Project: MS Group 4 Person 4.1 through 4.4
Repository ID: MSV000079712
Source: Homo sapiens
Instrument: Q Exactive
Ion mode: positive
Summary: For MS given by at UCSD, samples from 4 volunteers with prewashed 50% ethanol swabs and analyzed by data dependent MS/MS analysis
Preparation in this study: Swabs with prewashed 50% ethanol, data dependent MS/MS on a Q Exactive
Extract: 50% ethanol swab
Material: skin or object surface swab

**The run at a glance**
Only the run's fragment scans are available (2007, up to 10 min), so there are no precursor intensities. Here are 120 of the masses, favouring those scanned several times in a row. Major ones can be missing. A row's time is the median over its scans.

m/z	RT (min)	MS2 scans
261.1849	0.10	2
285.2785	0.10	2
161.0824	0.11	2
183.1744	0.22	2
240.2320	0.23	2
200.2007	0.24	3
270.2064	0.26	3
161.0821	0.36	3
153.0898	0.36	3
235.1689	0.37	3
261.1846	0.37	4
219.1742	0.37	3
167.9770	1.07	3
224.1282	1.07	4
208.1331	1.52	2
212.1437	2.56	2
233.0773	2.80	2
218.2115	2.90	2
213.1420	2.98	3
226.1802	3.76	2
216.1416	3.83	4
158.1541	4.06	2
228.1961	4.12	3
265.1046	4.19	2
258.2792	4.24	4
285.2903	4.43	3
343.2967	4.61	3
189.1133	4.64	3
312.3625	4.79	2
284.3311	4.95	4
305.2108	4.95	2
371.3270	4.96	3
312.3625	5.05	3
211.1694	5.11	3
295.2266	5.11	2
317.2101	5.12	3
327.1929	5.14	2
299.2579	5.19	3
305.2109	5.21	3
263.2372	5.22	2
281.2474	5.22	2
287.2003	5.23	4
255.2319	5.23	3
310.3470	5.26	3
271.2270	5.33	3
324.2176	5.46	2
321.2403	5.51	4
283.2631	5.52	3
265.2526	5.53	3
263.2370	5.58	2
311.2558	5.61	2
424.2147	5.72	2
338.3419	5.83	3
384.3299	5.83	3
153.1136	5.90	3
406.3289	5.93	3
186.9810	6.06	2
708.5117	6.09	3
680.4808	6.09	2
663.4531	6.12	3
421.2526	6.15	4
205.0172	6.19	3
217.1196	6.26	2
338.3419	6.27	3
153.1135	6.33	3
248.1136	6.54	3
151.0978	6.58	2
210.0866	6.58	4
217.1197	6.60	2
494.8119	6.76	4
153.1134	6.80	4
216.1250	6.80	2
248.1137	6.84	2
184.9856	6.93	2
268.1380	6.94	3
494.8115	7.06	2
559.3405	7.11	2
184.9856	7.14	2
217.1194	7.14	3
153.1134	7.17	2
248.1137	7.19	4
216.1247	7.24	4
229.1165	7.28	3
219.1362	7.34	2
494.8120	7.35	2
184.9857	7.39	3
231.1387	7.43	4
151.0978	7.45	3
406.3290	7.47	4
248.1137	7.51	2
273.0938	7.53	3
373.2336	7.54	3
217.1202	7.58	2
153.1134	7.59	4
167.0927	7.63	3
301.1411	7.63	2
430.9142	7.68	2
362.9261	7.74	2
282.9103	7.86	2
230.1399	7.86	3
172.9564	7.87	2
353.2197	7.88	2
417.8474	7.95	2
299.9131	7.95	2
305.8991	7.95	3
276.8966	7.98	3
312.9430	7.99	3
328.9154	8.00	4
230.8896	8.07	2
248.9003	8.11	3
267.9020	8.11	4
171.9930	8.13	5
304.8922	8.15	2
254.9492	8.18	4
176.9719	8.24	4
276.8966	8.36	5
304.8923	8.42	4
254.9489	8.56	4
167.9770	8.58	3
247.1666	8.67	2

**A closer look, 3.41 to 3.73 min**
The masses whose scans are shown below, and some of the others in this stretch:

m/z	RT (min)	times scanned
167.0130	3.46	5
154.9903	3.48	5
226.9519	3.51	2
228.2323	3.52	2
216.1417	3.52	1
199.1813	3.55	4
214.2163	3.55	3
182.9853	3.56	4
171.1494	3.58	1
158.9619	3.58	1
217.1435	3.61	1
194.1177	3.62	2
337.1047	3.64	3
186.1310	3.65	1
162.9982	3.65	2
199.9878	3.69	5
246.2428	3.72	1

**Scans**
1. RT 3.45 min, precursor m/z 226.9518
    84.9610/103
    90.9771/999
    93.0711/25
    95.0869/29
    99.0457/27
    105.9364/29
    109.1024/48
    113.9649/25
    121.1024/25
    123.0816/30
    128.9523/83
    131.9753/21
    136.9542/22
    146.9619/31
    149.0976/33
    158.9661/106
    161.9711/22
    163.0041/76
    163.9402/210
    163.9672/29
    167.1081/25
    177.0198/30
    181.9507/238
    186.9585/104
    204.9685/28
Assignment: Reads as salt cluster ion. Confidence 0.80.

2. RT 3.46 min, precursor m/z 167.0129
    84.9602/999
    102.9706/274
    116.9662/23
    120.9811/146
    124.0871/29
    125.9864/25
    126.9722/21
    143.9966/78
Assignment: Reads as inorganic or metal-containing ion. Confidence 0.80.

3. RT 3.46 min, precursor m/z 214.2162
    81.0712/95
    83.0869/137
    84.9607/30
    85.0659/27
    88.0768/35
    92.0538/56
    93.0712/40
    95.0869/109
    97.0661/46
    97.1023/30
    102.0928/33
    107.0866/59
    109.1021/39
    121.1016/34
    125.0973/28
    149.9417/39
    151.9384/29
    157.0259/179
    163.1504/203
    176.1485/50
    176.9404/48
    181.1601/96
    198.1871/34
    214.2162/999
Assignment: Best ion formula, uncertain: C13H28NO+. This spectrum alone may not be enough to confirm it.

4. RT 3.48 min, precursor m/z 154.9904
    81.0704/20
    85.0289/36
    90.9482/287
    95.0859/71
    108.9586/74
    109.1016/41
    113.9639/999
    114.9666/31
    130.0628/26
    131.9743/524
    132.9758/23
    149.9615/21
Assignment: Probably not a sample metabolite as such: iron adduct ion, FeC4H7N2O+. Confidence 0.92.

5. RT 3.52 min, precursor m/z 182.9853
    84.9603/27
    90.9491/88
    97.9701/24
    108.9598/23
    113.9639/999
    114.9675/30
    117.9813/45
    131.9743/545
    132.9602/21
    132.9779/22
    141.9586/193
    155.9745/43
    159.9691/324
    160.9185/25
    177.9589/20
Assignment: Reads as inorganic or metal-containing ion. Confidence 0.80.

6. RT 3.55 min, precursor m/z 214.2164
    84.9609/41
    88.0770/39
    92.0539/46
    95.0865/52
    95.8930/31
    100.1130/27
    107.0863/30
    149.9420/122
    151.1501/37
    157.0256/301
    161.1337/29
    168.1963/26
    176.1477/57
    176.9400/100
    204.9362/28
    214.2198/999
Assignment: Small ions: 100.1130 C6H14N+. No confident formula. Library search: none.

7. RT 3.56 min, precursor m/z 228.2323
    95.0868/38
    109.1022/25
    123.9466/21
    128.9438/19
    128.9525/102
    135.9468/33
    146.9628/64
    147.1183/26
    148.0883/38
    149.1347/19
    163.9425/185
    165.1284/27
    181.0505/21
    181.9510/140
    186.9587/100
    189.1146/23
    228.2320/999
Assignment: Reads as inorganic or metal-containing ion. Confidence 0.80.

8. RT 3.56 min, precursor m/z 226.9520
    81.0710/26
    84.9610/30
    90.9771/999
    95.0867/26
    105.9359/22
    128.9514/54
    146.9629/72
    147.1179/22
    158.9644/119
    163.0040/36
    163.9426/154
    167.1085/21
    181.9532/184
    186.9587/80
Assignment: Reads as salt cluster ion. Confidence 0.80.

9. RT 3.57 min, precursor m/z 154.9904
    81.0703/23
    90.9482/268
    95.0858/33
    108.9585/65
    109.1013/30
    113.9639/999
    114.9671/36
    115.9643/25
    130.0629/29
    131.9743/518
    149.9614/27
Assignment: Reads as inorganic or metal-containing ion. Confidence 0.80.

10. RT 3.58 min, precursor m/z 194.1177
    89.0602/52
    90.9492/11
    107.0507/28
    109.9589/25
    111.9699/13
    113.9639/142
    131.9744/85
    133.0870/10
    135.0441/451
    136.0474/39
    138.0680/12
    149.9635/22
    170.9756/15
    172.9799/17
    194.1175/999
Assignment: Best ion formula, uncertain: C11H16NO2+. Confidence 0.85.
Fragment ions: 135.0441 C8H7O2+ (loss of C3H9N) | 194.1175 C11H16NO2+ (precursor)
Structure candidates for C11H16NO2 [M]+, most likely first: 0.12 (4-carboxyphenyl)methyl-trimethylazanium, C[N+](C)(C)Cc1ccc(C(=O)O)cc1 | 0.88 something else

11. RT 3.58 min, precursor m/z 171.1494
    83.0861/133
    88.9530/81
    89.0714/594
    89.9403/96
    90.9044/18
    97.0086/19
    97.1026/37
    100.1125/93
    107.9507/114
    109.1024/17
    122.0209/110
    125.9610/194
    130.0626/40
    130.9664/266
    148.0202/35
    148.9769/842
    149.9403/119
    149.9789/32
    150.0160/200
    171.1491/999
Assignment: Ion formula C9H19N2O+; adduct and structure open. A better scan would help confirm this. Much of the strong signal is not assigned to this ion.

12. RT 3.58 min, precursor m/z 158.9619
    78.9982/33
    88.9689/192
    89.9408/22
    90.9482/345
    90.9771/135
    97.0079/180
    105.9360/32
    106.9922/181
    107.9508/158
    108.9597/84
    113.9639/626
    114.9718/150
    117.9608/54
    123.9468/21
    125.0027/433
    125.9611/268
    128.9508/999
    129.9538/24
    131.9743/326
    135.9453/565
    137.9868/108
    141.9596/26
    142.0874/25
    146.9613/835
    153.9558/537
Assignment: Reads as salt cluster ion. Confidence 0.80.

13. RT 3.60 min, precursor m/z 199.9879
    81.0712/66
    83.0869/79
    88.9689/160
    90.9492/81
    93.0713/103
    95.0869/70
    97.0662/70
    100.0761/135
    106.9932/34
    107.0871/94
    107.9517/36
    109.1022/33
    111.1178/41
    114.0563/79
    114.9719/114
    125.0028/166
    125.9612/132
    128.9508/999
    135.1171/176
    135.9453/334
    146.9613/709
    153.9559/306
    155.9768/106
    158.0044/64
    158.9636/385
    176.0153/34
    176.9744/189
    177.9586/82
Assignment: Reads as inorganic or metal-containing ion. Confidence 0.80.

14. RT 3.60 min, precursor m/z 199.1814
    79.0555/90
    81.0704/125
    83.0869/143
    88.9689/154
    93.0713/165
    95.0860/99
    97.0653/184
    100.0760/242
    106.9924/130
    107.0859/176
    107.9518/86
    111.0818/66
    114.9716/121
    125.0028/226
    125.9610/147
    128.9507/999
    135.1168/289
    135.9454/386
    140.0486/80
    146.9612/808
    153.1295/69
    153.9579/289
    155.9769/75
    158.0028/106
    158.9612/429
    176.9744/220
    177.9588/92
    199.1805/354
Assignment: Best ion formula, uncertain: C11H23N2O+. This spectrum alone may not be enough to confirm it. Much of the strong signal is not assigned to this ion.

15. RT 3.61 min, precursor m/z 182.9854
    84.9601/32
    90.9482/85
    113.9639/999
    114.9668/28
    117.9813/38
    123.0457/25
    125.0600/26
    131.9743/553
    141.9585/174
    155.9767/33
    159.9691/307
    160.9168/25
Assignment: Reads as inorganic or metal-containing ion. Confidence 0.80.

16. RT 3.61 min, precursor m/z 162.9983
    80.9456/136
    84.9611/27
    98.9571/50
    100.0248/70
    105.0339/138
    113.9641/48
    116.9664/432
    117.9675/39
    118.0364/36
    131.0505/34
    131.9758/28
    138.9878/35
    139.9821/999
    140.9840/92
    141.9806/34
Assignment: Reads as inorganic or metal-containing ion. Confidence 0.80.

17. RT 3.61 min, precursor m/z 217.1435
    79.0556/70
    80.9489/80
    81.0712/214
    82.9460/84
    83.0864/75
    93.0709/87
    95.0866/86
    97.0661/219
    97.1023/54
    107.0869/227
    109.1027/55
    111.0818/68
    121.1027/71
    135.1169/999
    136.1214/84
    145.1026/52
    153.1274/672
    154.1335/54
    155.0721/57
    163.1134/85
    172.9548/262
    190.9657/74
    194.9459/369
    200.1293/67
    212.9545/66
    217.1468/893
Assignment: [M+H]+ of C11H20O4, probably Undecanedioic acid, O=C(O)CCCCCCCCCC(=O)O. Confidence 0.87. Likely class: Fatty Acyls.
Fragment ions: 83.0864 C6H11+ (loss of C5H10O4) | 93.0709 C7H9+ | 95.0866 C7H11+ (loss of C4H10O4) | 97.1023 C7H13+ (loss of C4H8O4) | 135.1169 C10H15+ | 145.1026 C11H13+ | 153.1274 C10H17O+ (loss of CH2O2 + H2O) | 217.1468 C11H21O4+ (precursor)
Structure candidates for C11H20O4 [M+H]+, most likely first: 0.87 Undecanedioic acid, O=C(O)CCCCCCCCCC(=O)O | 0.13 something else

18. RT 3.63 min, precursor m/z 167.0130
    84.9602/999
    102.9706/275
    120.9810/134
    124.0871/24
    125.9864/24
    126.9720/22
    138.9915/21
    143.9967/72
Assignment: Reads as inorganic or metal-containing ion. Confidence 0.80.

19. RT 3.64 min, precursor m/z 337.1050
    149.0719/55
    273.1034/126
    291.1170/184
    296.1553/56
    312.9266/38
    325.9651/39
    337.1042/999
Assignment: Best ion formula, uncertain: C16H13N6O3+. A better scan would help confirm this.

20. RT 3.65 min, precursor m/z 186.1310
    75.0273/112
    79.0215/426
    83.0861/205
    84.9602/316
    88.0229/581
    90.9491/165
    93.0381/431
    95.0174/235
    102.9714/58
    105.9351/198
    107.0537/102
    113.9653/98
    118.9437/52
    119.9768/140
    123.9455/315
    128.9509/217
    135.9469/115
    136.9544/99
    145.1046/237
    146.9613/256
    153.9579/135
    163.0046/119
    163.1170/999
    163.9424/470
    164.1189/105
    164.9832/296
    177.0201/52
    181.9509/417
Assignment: Best ion formula, uncertain: C10H20NS+. Much of the strong signal is not assigned to this ion.

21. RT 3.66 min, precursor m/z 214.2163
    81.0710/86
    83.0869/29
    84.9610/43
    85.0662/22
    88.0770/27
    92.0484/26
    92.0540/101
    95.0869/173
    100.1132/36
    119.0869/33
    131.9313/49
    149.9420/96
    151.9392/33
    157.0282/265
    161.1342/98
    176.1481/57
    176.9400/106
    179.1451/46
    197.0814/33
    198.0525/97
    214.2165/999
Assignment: Best ion formula, uncertain: C13H28NO+.

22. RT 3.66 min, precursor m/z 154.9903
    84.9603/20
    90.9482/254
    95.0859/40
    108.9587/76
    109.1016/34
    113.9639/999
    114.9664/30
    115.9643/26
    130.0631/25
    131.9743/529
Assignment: Reads as inorganic or metal-containing ion. Confidence 0.80.

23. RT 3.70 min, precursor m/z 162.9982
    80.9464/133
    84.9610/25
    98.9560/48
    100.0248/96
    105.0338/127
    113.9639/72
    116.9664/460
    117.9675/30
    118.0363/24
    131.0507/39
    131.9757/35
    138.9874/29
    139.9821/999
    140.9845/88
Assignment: Reads as inorganic or metal-containing ion. Confidence 0.80.

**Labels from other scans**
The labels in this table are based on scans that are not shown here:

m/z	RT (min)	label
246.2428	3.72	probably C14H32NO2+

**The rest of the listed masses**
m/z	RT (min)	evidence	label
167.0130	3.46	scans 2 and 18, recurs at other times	probably an inorganic or metal-containing ion (perhaps background, or a peak's tail)
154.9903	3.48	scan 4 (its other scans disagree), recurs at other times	probably an iron adduct ion (perhaps background, or a peak's tail)
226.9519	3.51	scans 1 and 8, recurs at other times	probably a salt cluster ion (perhaps background, or a peak's tail)
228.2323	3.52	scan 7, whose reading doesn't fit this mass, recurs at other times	unknown (perhaps background, or a peak's tail)
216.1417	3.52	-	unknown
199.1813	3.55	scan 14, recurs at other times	tentatively C11H23N2O+ (the spectrum may be mixed) (perhaps background, or a peak's tail)
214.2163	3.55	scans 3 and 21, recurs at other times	tentatively C13H28NO+ (perhaps background, or a peak's tail)
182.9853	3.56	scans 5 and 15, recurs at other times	probably an inorganic or metal-containing ion (perhaps background, or a peak's tail)
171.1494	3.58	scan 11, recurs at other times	probably C9H19N2O+ (the spectrum may be mixed) (perhaps background, or a peak's tail)
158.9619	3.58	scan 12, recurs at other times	probably a salt cluster ion (perhaps background, or a peak's tail)
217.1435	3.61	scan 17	likely Undecanedioic acid, C11H20O4 [M+H]+
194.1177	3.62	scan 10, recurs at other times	tentatively C11H16NO2+ (perhaps background, or a peak's tail)
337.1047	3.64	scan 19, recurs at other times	tentatively C16H13N6O3+ (perhaps background, or a peak's tail)
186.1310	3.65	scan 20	tentatively C10H20NS+ (the spectrum may be mixed)
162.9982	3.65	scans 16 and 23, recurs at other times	probably an inorganic or metal-containing ion (perhaps background, or a peak's tail)
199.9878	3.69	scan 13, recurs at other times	probably an inorganic or metal-containing ion (perhaps background, or a peak's tail)